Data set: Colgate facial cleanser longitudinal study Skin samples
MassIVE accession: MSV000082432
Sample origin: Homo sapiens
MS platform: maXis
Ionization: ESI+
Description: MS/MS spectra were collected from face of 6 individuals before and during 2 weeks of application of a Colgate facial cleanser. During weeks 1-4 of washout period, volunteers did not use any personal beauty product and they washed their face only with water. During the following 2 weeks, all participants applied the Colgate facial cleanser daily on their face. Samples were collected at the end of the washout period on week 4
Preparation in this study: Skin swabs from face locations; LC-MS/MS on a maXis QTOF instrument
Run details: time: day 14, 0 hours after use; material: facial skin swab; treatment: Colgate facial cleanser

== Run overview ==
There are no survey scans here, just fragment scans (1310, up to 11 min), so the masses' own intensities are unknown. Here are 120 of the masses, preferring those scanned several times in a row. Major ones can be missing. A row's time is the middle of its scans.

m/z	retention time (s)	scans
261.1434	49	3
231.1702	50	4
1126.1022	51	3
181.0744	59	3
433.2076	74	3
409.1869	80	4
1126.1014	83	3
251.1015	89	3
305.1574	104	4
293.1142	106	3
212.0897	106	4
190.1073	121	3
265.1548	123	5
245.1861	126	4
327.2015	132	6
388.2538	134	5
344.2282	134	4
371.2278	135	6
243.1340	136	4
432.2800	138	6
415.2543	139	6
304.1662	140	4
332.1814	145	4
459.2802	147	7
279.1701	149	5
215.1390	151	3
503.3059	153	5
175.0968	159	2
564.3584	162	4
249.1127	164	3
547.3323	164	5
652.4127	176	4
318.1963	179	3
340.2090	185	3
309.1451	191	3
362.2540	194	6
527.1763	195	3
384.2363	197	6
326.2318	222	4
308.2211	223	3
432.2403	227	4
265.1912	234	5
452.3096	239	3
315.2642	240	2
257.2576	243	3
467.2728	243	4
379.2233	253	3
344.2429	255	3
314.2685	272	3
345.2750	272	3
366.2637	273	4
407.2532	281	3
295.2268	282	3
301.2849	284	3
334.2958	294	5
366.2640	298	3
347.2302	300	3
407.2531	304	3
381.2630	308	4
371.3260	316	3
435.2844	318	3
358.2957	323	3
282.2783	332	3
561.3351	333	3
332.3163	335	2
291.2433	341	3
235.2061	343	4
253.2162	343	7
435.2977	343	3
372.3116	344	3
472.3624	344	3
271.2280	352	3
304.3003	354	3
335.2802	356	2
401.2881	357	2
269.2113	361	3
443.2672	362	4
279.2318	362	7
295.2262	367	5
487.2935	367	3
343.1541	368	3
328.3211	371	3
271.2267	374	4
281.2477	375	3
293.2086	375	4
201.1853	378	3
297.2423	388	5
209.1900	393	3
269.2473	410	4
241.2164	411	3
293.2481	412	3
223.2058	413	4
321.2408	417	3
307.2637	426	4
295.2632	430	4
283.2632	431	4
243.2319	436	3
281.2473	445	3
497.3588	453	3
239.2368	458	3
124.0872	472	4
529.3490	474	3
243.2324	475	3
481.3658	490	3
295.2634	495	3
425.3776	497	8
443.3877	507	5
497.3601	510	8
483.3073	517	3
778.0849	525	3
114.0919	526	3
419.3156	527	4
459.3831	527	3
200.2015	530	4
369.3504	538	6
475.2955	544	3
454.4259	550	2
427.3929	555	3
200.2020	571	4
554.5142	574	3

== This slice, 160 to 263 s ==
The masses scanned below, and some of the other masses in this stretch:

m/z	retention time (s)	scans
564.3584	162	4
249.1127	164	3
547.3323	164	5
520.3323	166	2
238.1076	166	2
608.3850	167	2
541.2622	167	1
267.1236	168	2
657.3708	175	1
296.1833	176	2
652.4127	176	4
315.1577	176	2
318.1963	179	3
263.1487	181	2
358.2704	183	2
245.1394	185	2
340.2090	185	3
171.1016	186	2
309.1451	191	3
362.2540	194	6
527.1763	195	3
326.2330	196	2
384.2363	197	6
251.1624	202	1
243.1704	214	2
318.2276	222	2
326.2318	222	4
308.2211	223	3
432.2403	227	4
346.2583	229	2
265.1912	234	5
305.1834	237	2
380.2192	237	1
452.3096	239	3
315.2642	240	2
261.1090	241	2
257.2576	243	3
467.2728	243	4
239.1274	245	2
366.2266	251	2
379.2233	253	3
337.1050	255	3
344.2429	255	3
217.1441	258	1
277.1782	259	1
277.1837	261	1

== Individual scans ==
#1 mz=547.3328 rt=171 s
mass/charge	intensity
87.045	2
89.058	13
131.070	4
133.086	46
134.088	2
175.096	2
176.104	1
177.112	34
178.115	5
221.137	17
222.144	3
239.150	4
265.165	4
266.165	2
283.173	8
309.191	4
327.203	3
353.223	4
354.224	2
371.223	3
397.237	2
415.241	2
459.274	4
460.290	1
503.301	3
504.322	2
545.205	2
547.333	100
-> Assigned ions: 221.137 C10H21O5+, 177.112 C8H17O4+, 133.086 C6H13O3+, 89.058 C4H9O2+. The ion is C24H51O13+. Confidence 0.99.

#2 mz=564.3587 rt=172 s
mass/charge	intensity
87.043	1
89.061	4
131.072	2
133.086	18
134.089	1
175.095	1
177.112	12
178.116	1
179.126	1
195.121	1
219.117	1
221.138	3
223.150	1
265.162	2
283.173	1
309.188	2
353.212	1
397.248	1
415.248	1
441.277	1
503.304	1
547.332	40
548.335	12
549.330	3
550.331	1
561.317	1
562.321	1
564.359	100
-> Precursor loses NH3 to 547.332. Assigned ions: 547.332 C24H51O13+, 133.086 C6H13O3+. [M+NH4]+ of C24H50O13, probably dodecaethylene glycol, OCCOCCOCCOCCOCCOCCOCCOCCOCCOCCOCCOCCO. Confidence 0.80. Class: Organooxygen compounds.
Candidates for C24H50O13 [M+NH4]+, with the chance of each: dodecaethylene glycol, OCCOCCOCCOCCOCCOCCOCCOCCOCCOCCOCCOCCO: 80%; not listed: 20%

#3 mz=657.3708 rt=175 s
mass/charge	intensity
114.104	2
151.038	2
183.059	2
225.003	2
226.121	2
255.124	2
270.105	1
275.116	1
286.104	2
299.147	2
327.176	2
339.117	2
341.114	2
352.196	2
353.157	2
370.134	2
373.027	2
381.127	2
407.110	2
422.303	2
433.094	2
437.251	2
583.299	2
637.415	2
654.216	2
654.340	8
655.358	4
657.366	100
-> Tentative composition C28H58NaO15+. Another ion of the same compound would help confirm this.

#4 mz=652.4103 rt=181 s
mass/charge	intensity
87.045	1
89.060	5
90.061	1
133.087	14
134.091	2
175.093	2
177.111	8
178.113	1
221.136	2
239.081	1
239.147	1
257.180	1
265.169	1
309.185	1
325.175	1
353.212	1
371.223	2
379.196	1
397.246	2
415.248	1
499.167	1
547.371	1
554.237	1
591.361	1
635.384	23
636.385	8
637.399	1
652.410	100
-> Precursor loses NH3 to 635.384. Assigned product ions: 635.384 C28H59O15+, 177.111 C8H17O4+, 133.087 C6H13O3+. [M+NH4]+ of C28H58O15, probably HO-PEG14-OH, OCCOCCOCCOCCOCCOCCOCCOCCOCCOCCOCCOCCOCCOCCO. Confidence 0.80.
Candidates for C28H58O15 [M+NH4]+, with the chance of each: HO-PEG14-OH, OCCOCCOCCOCCOCCOCCOCCOCCOCCOCCOCCOCCOCCOCCO: 80%; not listed: 20%

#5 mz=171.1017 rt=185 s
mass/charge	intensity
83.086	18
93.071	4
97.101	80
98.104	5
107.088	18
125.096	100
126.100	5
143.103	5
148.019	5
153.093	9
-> Assigned product ions: 125.096 C8H13O+, 97.101 C7H13+, 83.086 C6H11+. The ion is C9H15O3+. Confidence 0.98.
Candidates for C9H14O3 [M+H]+, with the chance of each: 3-butyl-3-methyloxolane-2,5-dione, CCCCC1(C)CC(=O)OC1=O: 5%; 3,3,4,4-tetramethyloxane-2,6-dione, CC1(C)CC(=O)OC(=O)C1(C)C: 5%; 3-methyl-3-propyloxane-2,6-dione, CCCC1(C)CCC(=O)OC1=O: 3%; not listed: 87%

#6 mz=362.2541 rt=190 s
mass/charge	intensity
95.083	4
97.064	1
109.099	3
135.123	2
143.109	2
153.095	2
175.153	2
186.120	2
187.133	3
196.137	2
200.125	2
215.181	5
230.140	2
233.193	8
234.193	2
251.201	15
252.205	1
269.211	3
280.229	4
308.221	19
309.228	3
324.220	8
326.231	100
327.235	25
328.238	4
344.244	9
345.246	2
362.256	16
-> Assigned ions: 344.244 C18H34NO5+, 326.231 C18H32NO4+, 308.221 C18H30NO3+, 251.201 C16H27O2+. Ion C18H36NO6+, likely [M+H]+ of C18H35NO6; structure open. Confidence 0.98.
Candidates for C18H35NO6 [M+H]+, with the chance of each: O=C(O)CNC(=O)CCCCCCCC(O)C(O)CCCCCCO (in silico): 17%; not listed: 83%

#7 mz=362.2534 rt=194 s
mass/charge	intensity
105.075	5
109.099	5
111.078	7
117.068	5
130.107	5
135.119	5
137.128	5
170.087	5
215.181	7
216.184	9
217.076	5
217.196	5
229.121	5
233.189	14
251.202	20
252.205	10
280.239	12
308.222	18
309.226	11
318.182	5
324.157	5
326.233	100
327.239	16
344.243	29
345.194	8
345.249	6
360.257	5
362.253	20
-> Peaks explained: 344.243 C18H34NO5+, 326.233 C18H32NO4+, 251.202 C16H27O2+. Ion C18H36NO6+, likely [M+H]+ of C18H35NO6; structure open. Confidence 0.92. Class: Carboxylic acids and derivatives.
Candidates for C18H35NO6 [M+H]+, with the chance of each: O=C(O)CNC(=O)CCCCCCCC(O)C(O)CCCCCCO (in silico): 17%; not listed: 83%

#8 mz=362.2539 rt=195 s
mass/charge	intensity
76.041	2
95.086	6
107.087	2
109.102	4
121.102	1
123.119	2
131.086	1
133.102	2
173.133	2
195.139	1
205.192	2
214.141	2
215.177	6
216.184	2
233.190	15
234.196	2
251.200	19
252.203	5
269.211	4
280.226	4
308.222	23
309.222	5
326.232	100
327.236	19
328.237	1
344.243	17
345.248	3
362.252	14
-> Fragment formulas: 326.232 C18H32NO4+, 308.222 C18H30NO3+. Ion C18H36NO6+, likely [M+H]+ of C18H35NO6; structure open. Confidence 0.99.
Candidates for C18H35NO6 [M+H]+, with the chance of each: O=C(O)CNC(=O)CCCCCCCC(O)C(O)CCCCCCO (in silico): 17%; not listed: 83%

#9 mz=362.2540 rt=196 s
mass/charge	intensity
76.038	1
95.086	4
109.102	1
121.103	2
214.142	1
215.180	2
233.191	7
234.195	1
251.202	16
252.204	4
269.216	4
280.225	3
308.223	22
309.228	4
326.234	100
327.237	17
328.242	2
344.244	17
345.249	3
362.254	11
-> Assigned ions: 344.244 C18H34NO5+, 326.234 C18H32NO4+, 308.223 C18H30NO3+, 251.202 C16H27O2+, 233.191 C16H25O+. Ion C18H36NO6+, likely [M+H]+ of C18H35NO6; structure open. Confidence 0.99.
Candidates for C18H35NO6 [M+H]+, with the chance of each: O=C(O)CNC(=O)CCCCCCCC(O)C(O)CCCCCCO (in silico): 17%; not listed: 83%

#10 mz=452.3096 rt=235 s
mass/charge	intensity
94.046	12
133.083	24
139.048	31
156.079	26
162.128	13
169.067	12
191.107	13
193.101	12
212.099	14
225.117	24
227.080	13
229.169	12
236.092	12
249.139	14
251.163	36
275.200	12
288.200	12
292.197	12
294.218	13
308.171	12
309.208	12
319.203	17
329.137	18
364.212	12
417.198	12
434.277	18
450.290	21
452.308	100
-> By mass alone: 162.128 C11H16N+.

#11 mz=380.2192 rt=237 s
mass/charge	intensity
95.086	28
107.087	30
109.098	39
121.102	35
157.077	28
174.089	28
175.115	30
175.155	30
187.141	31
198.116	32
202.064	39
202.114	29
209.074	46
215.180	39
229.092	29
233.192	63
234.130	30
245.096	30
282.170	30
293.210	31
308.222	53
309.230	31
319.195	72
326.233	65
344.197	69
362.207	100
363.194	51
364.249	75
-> Precursor loses NH3 to 363.194, H2O to 362.207, 2 H2O to 344.197. By mass alone: 121.102 C9H13+, 95.086 C7H11+.

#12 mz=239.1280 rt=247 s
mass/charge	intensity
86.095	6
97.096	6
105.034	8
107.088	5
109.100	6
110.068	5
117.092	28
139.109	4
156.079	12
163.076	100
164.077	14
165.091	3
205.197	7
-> Ion C13H19O4+, likely [M+H]+ of C13H18O4; structure open. Confidence 0.89. Class: Benzene and substituted derivatives. This scan alone may not settle the call.

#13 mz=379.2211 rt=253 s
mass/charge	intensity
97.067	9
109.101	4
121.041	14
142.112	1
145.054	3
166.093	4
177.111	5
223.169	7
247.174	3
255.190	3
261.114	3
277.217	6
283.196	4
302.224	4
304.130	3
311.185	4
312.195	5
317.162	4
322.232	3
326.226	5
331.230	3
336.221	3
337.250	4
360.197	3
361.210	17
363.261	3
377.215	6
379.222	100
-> Precursor loses H2O to 361.210. By mass alone: 109.101 C8H13+.

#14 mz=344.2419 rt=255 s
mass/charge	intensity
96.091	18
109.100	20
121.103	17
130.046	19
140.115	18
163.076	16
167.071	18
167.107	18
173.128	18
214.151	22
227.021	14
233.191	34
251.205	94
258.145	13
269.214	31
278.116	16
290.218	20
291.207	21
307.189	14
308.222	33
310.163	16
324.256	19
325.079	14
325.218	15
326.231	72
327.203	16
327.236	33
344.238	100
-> Precursor loses H2O to 326.231, 2 H2O to 308.222.

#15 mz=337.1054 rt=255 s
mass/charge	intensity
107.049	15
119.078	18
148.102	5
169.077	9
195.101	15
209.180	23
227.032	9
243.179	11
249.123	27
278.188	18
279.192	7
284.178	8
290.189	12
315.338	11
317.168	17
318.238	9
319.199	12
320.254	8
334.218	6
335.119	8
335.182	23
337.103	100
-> Tentative composition C18H18NaO5+. Another ion of the same compound would help confirm this.

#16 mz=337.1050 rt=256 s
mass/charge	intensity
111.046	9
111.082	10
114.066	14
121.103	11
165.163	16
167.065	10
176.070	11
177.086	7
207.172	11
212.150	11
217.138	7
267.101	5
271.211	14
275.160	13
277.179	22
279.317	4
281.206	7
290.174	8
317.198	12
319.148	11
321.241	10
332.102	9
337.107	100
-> Tentative composition C18H18NaO5+. Another ion of the same compound would help confirm this.

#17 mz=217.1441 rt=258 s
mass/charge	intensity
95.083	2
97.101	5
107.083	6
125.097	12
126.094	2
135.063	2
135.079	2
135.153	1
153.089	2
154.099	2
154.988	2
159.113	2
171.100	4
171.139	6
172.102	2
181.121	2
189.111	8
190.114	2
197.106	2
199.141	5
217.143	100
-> Precursor loses CH2O2 to 171.139. The ion is C11H21O4+. This scan alone may not settle the call.

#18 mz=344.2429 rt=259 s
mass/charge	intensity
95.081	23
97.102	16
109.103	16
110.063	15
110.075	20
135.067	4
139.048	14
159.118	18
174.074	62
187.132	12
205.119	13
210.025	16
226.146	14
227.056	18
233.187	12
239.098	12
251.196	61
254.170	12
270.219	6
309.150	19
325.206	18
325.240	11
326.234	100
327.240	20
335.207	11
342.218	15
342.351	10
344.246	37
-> Precursor loses H2O to 326.234. Assigned product ions: 326.234 C18H32NO4+, 174.074 C7H12NO4+. Tentative composition C18H34NO5+.

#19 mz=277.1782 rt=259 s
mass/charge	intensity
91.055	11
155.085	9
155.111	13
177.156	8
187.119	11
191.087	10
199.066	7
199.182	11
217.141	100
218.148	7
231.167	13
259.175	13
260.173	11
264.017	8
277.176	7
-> The ion is C17H25O3+. This scan alone may not settle the call. Much of the strong signal is not assigned to this ion.

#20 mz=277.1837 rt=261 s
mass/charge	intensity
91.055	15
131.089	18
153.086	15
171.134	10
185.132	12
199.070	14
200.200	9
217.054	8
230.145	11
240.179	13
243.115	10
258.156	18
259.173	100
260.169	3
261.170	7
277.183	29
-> Precursor loses H2O to 259.173. Tentative composition C14H29O3S+. This scan alone may not settle the call. Confidence 0.76.
Candidates, with the chance of each: sodium-tetradecyl-sulfate, CCCCC(CC)CCC(CC(C)C)OS(=O)(=O)O as [M+H-H2O]+: 17%; 4,4-bis(2-methylpropyl)cyclohexane-1-sulfonic acid, CC(C)CC1(CC(C)C)CCC(S(=O)(=O)O)CC1 as [M+H]+: 4%; not listed: 79%

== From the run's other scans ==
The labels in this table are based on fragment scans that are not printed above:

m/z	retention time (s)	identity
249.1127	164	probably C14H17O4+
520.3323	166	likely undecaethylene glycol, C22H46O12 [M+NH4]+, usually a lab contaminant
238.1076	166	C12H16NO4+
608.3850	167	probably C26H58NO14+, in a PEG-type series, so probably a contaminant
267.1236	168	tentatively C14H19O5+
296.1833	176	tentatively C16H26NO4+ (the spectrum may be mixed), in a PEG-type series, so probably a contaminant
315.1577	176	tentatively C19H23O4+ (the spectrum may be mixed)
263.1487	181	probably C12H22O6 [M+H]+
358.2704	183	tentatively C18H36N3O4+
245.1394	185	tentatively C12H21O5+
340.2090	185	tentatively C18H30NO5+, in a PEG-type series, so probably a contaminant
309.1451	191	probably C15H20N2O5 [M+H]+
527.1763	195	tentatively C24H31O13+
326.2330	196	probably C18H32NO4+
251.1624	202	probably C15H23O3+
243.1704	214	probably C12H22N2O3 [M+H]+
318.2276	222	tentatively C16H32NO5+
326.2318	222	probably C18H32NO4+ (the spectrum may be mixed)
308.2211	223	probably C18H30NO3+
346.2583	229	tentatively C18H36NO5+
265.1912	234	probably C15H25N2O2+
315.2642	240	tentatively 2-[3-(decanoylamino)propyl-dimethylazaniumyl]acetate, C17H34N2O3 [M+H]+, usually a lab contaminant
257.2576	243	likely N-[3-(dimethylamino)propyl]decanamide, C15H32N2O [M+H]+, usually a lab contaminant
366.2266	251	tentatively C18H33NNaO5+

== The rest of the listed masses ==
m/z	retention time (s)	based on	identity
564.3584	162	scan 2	likely dodecaethylene glycol, C24H50O13 [M+NH4]+, usually a lab contaminant
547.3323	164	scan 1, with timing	probably [M+H]+ of the molecule that gives 564.3584 (likely dodecaethylene glycol), usually a lab contaminant
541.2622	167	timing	probably [M+K]+ of the molecule that gives 520.3323 (likely undecaethylene glycol), usually a lab contaminant
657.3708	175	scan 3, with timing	probably [M+Na]+ of the molecule that gives 652.4127 (likely HO-PEG14-OH), usually a lab contaminant
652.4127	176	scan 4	likely HO-PEG14-OH, C28H58O15 [M+NH4]+, usually a lab contaminant
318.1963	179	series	probably a PEG-type polymer or detergent, in a series 44.026 Da apart in neutral mass
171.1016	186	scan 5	C9H15O3+
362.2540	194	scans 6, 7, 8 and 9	probably C18H35NO6 [M+H]+
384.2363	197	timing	probably [M+Na]+ of the molecule that gives 362.2540 (C18H35NO6)
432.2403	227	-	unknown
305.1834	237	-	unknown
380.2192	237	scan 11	unknown
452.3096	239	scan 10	unknown
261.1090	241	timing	probably [M+Na]+ of the molecule that gives 239.1274 (C13H18O4)
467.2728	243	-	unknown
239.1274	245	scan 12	probably C13H18O4 [M+H]+
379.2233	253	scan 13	unknown
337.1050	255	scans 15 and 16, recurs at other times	tentatively C18H18NaO5+ (perhaps background, or a peak's tail)
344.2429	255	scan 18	tentatively C18H34NO5+
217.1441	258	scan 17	probably C11H21O4+
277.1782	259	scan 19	probably C17H25O3+ (the spectrum may be mixed)
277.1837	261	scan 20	tentatively C14H29O3S+

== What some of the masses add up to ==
- At 162 s, 2 masses probably come from one molecule, likely dodecaethylene glycol (C24H50O13), usually a lab contaminant: 564.3584 [M+NH4]+ and 547.3323 [M+H]+.
- At 166 s, 2 masses probably come from one molecule, likely undecaethylene glycol (C22H46O12), usually a lab contaminant: 520.3323 [M+NH4]+ and 541.2622 [M+K]+.
- At 176 s, 2 masses probably come from one molecule, likely HO-PEG14-OH (C28H58O15), usually a lab contaminant: 652.4127 [M+NH4]+ and 657.3708 [M+Na]+.
- At 194 s, 2 masses probably come from one molecule, C18H35NO6: 362.2540 [M+H]+ and 384.2363 [M+Na]+.
- At 245 s, 2 masses probably come from one molecule, C13H18O4: 239.1274 [M+H]+ and 261.1090 [M+Na]+.